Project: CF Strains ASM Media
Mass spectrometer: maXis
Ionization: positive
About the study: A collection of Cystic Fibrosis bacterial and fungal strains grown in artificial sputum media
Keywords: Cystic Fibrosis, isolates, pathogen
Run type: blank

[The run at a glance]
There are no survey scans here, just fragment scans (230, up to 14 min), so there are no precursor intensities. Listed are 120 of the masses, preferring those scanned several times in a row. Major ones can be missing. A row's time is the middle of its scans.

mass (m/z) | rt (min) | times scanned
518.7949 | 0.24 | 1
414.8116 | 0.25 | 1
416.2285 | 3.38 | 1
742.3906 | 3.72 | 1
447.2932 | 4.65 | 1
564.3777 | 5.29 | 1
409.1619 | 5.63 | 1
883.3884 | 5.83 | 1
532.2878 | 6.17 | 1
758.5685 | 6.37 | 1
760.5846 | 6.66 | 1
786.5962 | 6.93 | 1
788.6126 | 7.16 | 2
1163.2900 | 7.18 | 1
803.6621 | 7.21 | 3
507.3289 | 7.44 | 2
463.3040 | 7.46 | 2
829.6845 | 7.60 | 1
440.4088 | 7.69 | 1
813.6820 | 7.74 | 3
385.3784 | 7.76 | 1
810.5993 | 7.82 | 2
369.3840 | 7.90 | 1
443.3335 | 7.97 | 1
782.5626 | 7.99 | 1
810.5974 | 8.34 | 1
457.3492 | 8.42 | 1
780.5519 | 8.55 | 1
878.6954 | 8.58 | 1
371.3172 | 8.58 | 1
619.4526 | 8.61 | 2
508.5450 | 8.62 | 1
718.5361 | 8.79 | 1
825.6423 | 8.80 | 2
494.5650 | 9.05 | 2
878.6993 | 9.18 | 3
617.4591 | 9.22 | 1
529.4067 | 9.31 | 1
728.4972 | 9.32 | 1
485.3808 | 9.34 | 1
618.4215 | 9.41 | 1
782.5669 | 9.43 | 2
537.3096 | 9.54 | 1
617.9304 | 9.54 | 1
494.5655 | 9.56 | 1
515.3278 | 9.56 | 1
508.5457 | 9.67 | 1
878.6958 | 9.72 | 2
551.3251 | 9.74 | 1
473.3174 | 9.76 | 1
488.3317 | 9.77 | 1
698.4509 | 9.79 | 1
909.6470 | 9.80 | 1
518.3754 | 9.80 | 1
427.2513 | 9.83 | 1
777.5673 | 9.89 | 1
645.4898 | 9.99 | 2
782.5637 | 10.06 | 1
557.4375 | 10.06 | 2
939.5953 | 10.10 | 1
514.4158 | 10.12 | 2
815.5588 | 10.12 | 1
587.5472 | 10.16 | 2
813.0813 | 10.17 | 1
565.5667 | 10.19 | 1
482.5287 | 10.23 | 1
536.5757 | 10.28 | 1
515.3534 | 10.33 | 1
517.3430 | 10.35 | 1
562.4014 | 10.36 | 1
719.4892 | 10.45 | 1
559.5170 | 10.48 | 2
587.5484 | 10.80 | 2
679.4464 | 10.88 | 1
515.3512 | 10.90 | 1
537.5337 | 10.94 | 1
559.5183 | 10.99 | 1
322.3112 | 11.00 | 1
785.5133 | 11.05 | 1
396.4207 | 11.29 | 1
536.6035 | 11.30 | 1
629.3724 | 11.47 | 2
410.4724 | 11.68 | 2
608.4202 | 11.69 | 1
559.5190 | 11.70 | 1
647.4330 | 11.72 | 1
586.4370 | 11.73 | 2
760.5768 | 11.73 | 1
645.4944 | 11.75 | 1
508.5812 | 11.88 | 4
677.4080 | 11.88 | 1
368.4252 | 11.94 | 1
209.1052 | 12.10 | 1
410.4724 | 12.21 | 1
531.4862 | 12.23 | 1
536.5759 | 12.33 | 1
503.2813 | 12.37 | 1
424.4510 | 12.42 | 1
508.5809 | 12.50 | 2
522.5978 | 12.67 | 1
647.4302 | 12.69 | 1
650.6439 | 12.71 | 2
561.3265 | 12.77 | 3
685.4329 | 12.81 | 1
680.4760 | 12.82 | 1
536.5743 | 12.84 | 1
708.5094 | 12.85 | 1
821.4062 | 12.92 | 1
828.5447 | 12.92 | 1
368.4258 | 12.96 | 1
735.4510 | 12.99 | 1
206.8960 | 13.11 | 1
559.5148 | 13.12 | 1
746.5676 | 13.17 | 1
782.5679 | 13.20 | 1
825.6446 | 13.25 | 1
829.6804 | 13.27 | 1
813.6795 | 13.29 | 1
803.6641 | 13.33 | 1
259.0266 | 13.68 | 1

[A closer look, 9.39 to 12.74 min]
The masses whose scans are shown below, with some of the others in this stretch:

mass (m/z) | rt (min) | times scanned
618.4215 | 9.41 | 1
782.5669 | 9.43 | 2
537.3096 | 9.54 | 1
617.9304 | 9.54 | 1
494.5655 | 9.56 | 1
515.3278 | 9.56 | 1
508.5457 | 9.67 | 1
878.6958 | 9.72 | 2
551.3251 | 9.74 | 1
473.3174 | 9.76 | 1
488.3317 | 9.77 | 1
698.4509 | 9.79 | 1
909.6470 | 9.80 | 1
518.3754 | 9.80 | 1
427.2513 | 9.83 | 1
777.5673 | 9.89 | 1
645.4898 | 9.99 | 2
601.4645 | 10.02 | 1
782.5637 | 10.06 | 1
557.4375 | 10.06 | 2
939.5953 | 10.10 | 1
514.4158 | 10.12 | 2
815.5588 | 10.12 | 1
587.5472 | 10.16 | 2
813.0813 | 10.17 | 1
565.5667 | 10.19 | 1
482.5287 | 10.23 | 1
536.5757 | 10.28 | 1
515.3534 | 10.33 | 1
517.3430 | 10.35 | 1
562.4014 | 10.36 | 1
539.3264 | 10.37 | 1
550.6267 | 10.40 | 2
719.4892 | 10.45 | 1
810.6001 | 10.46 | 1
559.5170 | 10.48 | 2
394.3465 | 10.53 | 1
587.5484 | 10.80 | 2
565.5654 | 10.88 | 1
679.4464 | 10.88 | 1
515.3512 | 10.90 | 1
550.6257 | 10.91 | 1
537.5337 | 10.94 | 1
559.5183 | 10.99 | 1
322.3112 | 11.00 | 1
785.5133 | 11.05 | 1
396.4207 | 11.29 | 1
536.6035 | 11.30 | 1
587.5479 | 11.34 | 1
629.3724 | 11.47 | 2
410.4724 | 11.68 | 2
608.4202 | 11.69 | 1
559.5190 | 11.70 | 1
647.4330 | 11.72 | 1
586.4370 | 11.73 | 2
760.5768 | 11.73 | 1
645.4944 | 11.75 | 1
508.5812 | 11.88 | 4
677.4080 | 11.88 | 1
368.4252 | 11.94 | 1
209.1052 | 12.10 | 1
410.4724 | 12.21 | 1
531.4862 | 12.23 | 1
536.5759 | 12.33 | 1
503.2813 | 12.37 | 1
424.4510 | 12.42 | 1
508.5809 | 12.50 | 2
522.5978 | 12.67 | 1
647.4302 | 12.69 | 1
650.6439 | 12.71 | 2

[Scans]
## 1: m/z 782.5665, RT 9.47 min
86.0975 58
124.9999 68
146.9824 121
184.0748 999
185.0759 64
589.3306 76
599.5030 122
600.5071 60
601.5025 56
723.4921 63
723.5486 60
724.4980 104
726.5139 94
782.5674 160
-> Likely formula C44H80NO8P ([M+H]+, ion C44H81NO8P+). Likely class: Glycerophospholipids.
Peak formulas, by exact mass: 782.5674 = C44H81NO8P+ precursor | 723.4921 = C41H72O8P+ | 599.5030 = C39H67O4+ | 124.9999 = C2H6O4P+ | 86.0975 = C5H12N+

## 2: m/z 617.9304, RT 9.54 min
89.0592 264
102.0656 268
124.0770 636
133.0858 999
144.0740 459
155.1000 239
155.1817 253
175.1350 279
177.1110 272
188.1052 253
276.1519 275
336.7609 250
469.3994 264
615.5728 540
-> Low-mass fragments fit 124.0770 C7H10NO+, 89.0592 C4H9O2+. No formula scored well. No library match.

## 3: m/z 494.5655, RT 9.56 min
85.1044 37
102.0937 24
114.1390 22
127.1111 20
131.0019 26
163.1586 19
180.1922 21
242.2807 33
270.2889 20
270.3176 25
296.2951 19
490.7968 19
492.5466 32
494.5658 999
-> Best ion formula, uncertain: C34H72N+.

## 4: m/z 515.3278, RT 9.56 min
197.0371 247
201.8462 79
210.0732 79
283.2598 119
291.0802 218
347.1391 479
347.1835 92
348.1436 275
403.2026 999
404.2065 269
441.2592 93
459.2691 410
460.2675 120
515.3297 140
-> Likely formula C31H47O4P ([M+H]+, ion C31H48O4P+).
Possible structures for C31H47O4P [M+H]+ (probability): CC(=O)CP(=O)(Oc1ccc(C(C)(C)C)cc1C(C)(C)C)Oc1ccc(C(C)(C)C)cc1C(C)(C)C (in silico): 6% | CC(C)(C)c1cc2c(c(C(C)(C)C)c1)OP(=O)(O)Oc1c(cc(C(C)(C)C)cc1C(C)(C)C)CCC2: 6% | other: 88%
Peak formulas, by exact mass: 515.3297 = C31H48O4P+ precursor | 459.2691 = C27H40O4P+ | 441.2592 = C27H38O3P+ | 403.2026 = C23H32O4P+ | 347.1391 = C19H24O4P+ | 291.0802 = C15H16O4P+

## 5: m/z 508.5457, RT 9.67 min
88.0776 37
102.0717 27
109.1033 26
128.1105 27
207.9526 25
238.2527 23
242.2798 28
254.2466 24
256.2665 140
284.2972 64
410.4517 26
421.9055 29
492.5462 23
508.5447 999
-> Best ion formula, uncertain: C34H70NO+. This scan alone may not settle the call.

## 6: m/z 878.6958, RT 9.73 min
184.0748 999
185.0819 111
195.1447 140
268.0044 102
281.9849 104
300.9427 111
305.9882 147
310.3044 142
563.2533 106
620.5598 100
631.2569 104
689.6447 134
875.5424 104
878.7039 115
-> ether phosphatidylcholine; PC O-44:5; C52H96NO7P; [M+H]+.
Peak formulas, by exact mass: 878.7039 = C52H97NO7P+ precursor | 689.6447 = C45H85O4+ | 620.5598 = C39H74NO4+ | 185.0819 = C9H13O4+

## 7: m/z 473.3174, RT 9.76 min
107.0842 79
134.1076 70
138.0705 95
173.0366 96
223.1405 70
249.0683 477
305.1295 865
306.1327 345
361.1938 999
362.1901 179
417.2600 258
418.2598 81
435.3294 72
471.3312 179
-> Likely formula C29H45O3P ([M+H]+, ion C29H46O3P+). Likely class: Benzene and substituted derivatives.
Possible structures for C29H45O3P [M+H]+ (probability): CC(C)(C)c1ccc(OP(C)(=O)Oc2ccc(C(C)(C)C)cc2C(C)(C)C)c(C(C)(C)C)c1: 25% | bis(2,4-ditert-butylphenyl) methyl phosphite, COP(Oc1ccc(C(C)(C)C)cc1C(C)(C)C)Oc1ccc(C(C)(C)C)cc1C(C)(C)C: 14% | Cc1cc(C(C)(C)C)c(OP(O)Oc2ccc(C(C)(C)C)cc2C(C)(C)C)c(C(C)(C)C)c1: 11% | other: 50%
Peak formulas, by exact mass: 361.1938 = C21H30O3P+ | 305.1295 = C17H22O3P+ | 173.0366 = C7H10O3P+ | 107.0842 = C8H11+

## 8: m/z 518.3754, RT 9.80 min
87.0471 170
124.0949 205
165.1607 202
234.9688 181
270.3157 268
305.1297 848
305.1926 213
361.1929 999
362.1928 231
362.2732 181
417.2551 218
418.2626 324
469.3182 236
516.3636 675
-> No formula scored well. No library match.

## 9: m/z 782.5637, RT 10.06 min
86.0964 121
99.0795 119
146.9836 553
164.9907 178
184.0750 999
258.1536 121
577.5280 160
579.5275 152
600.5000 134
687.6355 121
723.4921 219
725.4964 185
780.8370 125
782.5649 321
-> Likely formula C44H80NO8P ([M+H]+, ion C44H81NO8P+). This scan alone may not settle the call.
Peak formulas, by exact mass: 723.4921 = C41H72O8P+ | 600.5000 = C38H66NO4+ | 577.5280 = C34H74O4P+ | 184.0750 = C12H10NO+ | 146.9836 = C4H4O4P+ | 99.0795 = C6H11O+ | 86.0964 = C5H12N+

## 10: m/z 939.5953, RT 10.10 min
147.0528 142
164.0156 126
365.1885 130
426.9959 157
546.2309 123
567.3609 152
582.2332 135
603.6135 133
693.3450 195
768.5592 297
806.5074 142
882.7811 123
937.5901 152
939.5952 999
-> Tentatively CC(C)(C)c1cc(CCC(=O)OCC(CO)(COC(=O)CCc2cc(C(C)(C)C)c(O)c(C(C)(C)C)c2)COC(=O)CCc2cc(C(C)(C)C)c(O)c(C(C)(C)C)c2)cc(C(C)(C)C)c1O (C56H84O10, [M+Na]+). This ion alone may not settle the call.
Peak formulas, by exact mass: 567.3609 = C33H52NaO6+

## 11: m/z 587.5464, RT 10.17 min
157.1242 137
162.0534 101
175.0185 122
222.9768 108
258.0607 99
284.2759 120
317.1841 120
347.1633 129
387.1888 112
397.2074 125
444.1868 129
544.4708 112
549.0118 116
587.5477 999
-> Best ion formula, uncertain: C36H72N2NaO2+. This ion alone may not settle the call.

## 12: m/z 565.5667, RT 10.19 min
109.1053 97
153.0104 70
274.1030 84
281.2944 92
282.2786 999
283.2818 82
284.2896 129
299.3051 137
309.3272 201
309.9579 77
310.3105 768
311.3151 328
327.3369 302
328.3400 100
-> Best ion formula, uncertain: C36H73N2O2+.
Possible structures for C36H72N2O2 [M+H]+ (probability): N-[2-(hexadecanoylamino)ethyl]octadecanamide, CCCCCCCCCCCCCCCCCC(=O)NCCNC(=O)CCCCCCCCCCCCCCC: 19% | N-[4-(hexadecanoylamino)butyl]hexadecanamide, CCCCCCCCCCCCCCCC(=O)NCCCCNC(=O)CCCCCCCCCCCCCCC: 14% | other: 67%
Peak formulas, by exact mass: 327.3369 = C20H43N2O+ | 310.3105 = C20H40NO+ | 309.3272 = C20H41N2+ | 299.3051 = C18H39N2O+ | 282.2786 = C18H36NO+ | 281.2944 = C18H37N2+

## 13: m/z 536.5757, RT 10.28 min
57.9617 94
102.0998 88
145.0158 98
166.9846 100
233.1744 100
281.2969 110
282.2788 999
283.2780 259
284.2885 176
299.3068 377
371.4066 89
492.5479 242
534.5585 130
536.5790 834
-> Best ion formula, uncertain: C36H74NO+.
Peak formulas, by exact mass: 536.5790 = C36H74NO+ precursor | 492.5479 = C34H70N+ | 282.2788 = C18H36NO+

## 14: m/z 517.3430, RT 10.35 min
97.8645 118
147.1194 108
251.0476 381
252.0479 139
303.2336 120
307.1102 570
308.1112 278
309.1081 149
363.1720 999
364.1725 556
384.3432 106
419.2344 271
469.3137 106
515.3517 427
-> Likely formula C31H49O4P ([M+H]+, ion C31H50O4P+). Likely class: Organic phosphoric acids and derivatives. This scan alone may not settle the call.
Possible structures for C31H49O4P [M+H]+ (probability): CC(C)OP(=O)(Oc1ccc(C(C)(C)C)cc1C(C)(C)C)Oc1ccc(C(C)(C)C)cc1C(C)(C)C (in silico): 13% | CCCOP(=O)(Oc1ccc(C(C)(C)C)cc1C(C)(C)C)Oc1ccc(C(C)(C)C)cc1C(C)(C)C (in silico): 6% | other: 81%
Peak formulas, by exact mass: 419.2344 = C24H36O4P+ | 363.1720 = C20H28O4P+ | 307.1102 = C16H20O4P+

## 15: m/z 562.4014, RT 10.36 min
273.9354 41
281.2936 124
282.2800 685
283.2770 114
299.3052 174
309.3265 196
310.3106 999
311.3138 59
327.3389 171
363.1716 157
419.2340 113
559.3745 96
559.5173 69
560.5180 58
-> Best ion formula, uncertain: C33H57NO4P+.
Possible structures for C33H53O4P [M+NH4]+ (probability): bis(2,4-ditert-butylphenyl) pentyl phosphate, CCCCCOP(=O)(Oc1ccc(C(C)(C)C)cc1C(C)(C)C)Oc1ccc(C(C)(C)C)cc1C(C)(C)C: 12% | other: 88%
Peak formulas, by exact mass: 419.2340 = C24H36O4P+ | 363.1716 = C20H28O4P+ | 310.3106 = C20H40NO+ | 282.2800 = C18H36NO+

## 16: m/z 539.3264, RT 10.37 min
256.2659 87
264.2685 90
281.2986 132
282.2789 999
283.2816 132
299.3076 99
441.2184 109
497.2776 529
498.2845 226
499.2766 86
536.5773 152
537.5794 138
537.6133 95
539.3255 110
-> Appears at about the same time as scan 14, and together they fit one molecule, C31H49O4P, as [M+H]+ there and [M+Na]+ here. That would make the ion C31H49NaO4P+.

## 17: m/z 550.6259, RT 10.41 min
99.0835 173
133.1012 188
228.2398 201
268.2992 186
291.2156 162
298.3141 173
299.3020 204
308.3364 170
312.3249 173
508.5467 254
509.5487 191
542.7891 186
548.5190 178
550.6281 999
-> Best ion formula, uncertain: C38H80N+. This scan alone may not settle the call. Some main peaks are unassigned, so the spectrum may be mixed.

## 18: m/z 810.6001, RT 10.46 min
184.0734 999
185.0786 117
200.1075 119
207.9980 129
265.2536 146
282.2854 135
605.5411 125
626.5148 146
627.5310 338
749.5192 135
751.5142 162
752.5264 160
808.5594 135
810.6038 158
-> Likely formula C46H84NO8P ([M+H]+, ion C46H85NO8P+). Likely class: Glycerophospholipids.
Peak formulas, by exact mass: 810.6038 = C46H85NO8P+ precursor | 752.5264 = C42H75NO8P+ | 265.2536 = C18H33O+ | 200.1075 = C13H14NO+ | 184.0734 = C5H15NO4P+

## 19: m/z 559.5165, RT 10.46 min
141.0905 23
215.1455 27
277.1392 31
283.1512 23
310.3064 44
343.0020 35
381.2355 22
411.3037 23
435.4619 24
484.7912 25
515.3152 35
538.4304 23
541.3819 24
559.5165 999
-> Best ion formula, uncertain: C34H68N2NaO2+. This ion alone may not settle the call.

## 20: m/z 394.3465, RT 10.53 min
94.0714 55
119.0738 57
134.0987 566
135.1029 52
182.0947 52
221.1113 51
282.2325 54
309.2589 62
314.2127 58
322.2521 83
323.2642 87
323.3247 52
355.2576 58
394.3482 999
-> Likely formula C28H43N ([M+H]+, ion C28H44N+).

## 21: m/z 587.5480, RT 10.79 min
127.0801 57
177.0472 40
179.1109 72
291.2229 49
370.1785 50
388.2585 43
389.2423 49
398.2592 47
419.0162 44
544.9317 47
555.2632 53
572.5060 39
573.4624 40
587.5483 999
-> Best ion formula, uncertain: C36H72N2NaO2+. This ion alone may not settle the call.

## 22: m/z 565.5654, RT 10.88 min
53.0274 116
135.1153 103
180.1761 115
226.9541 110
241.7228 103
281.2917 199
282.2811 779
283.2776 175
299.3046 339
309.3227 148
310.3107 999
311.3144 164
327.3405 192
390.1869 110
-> Best ion formula, uncertain: C36H73N2O2+.
Possible structures for C36H72N2O2 [M+H]+ (probability): N-[2-(hexadecanoylamino)ethyl]octadecanamide, CCCCCCCCCCCCCCCCCC(=O)NCCNC(=O)CCCCCCCCCCCCCCC: 32% | N-[4-(hexadecanoylamino)butyl]hexadecanamide, CCCCCCCCCCCCCCCC(=O)NCCCCNC(=O)CCCCCCCCCCCCCCC: 6% | other: 62%
Peak formulas, by exact mass: 310.3107 = C20H40NO+ | 299.3046 = C18H39N2O+ | 282.2811 = C18H36NO+ | 180.1761 = C12H22N+

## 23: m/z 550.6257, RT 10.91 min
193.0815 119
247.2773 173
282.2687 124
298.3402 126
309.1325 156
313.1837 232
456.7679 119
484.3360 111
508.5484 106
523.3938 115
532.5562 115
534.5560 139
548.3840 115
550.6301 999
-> Best ion formula, uncertain: C38H80N+. This scan alone may not settle the call. Some main peaks are unassigned, so the spectrum may be mixed.

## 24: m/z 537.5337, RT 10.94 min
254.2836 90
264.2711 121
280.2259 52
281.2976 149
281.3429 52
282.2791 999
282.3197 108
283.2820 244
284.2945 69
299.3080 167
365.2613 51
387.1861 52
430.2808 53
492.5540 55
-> Best ion formula, uncertain: C34H69N2O2+.
Possible structures for C34H68N2O2 [M+H]+ (probability): N-[2-(hexadecanoylamino)ethyl]hexadecanamide, CCCCCCCCCCCCCCCC(=O)NCCNC(=O)CCCCCCCCCCCCCCC: 38% | other: 62%
Peak formulas, by exact mass: 299.3080 = C18H39N2O+ | 284.2945 = C18H38NO+ | 282.2791 = C18H36NO+ | 281.2976 = C18H37N2+ | 280.2259 = C17H30NO2+ | 254.2836 = C17H36N+

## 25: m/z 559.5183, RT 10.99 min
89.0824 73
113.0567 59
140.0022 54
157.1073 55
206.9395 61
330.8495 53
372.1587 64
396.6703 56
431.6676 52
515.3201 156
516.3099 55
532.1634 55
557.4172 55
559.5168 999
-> The ion is C34H68N2NaO2+. This ion alone may not settle the call.

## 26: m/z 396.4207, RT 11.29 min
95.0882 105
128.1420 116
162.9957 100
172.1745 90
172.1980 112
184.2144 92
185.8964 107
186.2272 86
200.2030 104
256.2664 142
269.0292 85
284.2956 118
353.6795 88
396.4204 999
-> Best ion formula, uncertain: C26H54NO+. This scan alone may not settle the call.

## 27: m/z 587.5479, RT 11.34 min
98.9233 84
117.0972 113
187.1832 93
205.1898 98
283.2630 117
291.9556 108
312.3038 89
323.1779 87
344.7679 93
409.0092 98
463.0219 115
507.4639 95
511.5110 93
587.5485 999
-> Best ion formula, uncertain: C36H72N2NaO2+. This ion alone may not settle the call.

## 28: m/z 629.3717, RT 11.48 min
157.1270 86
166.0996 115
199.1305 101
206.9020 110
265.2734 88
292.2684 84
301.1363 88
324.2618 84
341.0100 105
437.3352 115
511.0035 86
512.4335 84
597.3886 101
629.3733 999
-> Best ion formula, uncertain: C38H55NaO4P+. This ion alone may not settle the call.

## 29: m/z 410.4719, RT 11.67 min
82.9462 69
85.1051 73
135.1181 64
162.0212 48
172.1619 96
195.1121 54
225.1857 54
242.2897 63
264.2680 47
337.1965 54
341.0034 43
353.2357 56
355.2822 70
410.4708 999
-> Best ion formula, uncertain: C28H60N+. This scan alone may not settle the call.

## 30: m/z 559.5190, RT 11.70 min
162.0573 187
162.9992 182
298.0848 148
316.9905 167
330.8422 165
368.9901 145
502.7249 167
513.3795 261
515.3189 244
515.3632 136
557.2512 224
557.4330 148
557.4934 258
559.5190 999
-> Best ion formula, uncertain: C34H68N2NaO2+. This ion alone may not settle the call.

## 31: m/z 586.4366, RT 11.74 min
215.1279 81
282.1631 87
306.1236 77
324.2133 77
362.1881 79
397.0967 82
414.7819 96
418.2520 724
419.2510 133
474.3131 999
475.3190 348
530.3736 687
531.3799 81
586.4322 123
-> Likely formula C36H60NO3P ([M+H]+, ion C36H61NO3P+). Likely class: Benzene and substituted derivatives.
Possible structures for C36H60NO3P [M+H]+ (probability): CCCCN(CCCC)P(=O)(Oc1ccc(C(C)(C)C)cc1C(C)(C)C)Oc1ccc(C(C)(C)C)cc1C(C)(C)C (in silico): 11% | CC(C)(C)c1cc(C(C)(C)C)c(OP(N)(=O)Oc2c(C(C)(C)C)cc(C(C)(C)C)cc2C(C)(C)C)c(C(C)(C)C)c1 (in silico): 3% | other: 86%
Peak formulas, by exact mass: 586.4322 = C36H61NO3P+ precursor | 530.3736 = C32H53NO3P+ | 474.3131 = C28H45NO3P+ | 418.2520 = C24H37NO3P+ | 362.1881 = C20H29NO3P+ | 306.1236 = C16H21NO3P+

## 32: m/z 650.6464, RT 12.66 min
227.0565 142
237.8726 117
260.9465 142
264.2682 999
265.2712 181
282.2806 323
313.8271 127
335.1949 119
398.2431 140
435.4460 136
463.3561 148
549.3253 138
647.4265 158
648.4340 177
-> The fragments point to ceramide: Cer 18:1;O2/24:0, C42H83NO3, [M+H]+.
Peak formulas, by exact mass: 282.2806 = C18H36NO+ | 264.2682 = C18H34N+

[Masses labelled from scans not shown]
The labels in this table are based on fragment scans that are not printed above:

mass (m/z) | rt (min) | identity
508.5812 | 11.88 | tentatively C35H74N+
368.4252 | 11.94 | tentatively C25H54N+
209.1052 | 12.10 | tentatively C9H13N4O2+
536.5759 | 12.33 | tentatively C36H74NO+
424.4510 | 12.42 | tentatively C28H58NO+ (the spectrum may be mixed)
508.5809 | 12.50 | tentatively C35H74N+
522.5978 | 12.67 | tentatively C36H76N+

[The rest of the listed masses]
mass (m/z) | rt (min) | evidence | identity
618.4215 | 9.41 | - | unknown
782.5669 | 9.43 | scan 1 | probably C44H80NO8P [M+H]+
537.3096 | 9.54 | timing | probably [M+Na]+ of the molecule that gives 515.3278 (C31H47O4P)
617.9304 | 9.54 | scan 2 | unknown
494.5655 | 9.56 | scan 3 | tentatively C34H72N+
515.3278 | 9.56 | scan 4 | probably C31H47O4P [M+H]+
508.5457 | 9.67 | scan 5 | tentatively C34H70NO+
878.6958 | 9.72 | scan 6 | PC O-44:5, C52H96NO7P [M+H]+
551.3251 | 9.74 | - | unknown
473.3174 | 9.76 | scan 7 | probably C29H45O3P [M+H]+
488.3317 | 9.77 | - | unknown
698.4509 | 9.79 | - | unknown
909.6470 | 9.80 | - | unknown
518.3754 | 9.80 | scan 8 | unknown
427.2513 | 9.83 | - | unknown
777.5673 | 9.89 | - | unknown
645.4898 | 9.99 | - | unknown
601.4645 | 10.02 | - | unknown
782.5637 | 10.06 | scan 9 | probably C44H80NO8P [M+H]+
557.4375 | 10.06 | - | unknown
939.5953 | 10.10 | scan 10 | tentatively CC(C)(C)c1cc(CCC(=O)OCC(CO)(COC(=O)CCc2cc(C(C)(C)C)c(O)c(C(C)(C)C)c2)COC(=O)CCc2cc(C(C)(C)C)c(O)c(C(C)(C)C)c2)cc(C(C)(C)C)c1O, C56H84O10 [M+Na]+, usually a lab contaminant
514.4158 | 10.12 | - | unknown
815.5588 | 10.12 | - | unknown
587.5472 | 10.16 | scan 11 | tentatively C36H72N2NaO2+
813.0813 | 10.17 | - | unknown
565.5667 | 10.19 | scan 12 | tentatively C36H73N2O2+
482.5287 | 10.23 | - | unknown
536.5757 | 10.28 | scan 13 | tentatively C36H74NO+
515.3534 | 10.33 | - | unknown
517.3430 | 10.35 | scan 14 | probably C31H49O4P [M+H]+
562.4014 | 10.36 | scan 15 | tentatively C33H57NO4P+
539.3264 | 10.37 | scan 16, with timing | probably [M+Na]+ of the molecule that gives 517.3430 (C31H49O4P)
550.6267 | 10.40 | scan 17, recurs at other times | tentatively C38H80N+ (the spectrum may be mixed) (perhaps background, or a peak's tail)
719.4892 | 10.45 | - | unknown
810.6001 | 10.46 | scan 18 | probably C46H84NO8P [M+H]+
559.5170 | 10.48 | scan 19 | tentatively C34H68N2NaO2+
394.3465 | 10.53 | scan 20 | probably C28H43N [M+H]+
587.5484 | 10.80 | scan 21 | tentatively C36H72N2NaO2+
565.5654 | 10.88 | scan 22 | tentatively C36H73N2O2+
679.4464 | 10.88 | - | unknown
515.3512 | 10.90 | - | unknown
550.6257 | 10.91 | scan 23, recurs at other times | tentatively C38H80N+ (the spectrum may be mixed) (perhaps background, or a peak's tail)
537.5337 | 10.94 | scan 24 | tentatively C34H69N2O2+
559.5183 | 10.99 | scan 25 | probably C34H68N2NaO2+
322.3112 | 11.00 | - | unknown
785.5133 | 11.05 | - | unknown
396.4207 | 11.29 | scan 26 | tentatively C26H54NO+
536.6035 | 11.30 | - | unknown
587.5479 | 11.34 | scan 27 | tentatively C36H72N2NaO2+
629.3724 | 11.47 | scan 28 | tentatively C38H55NaO4P+
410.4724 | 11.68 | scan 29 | tentatively C28H60N+
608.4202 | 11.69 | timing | probably [M+Na]+ of the molecule that gives 586.4370 (C36H60NO3P)
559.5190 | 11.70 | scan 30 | tentatively C34H68N2NaO2+
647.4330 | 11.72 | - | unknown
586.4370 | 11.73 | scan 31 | probably C36H60NO3P [M+H]+
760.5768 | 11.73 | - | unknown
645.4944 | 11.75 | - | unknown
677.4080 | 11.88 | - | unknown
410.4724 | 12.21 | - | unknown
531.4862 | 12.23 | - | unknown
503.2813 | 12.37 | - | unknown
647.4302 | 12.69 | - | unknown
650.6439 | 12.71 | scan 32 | Cer 18:1;O2/24:0, C42H83NO3 [M+H]+

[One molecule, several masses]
- At 9.56 min, 2 masses probably come from one molecule, C31H47O4P: 515.3278 [M+H]+ and 537.3096 [M+Na]+.
- At 10.35 min, 2 masses probably come from one molecule, C31H49O4P: 517.3430 [M+H]+ and 539.3264 [M+Na]+.
- At 11.73 min, 2 masses probably come from one molecule, C36H60NO3P: 586.4370 [M+H]+ and 608.4202 [M+Na]+.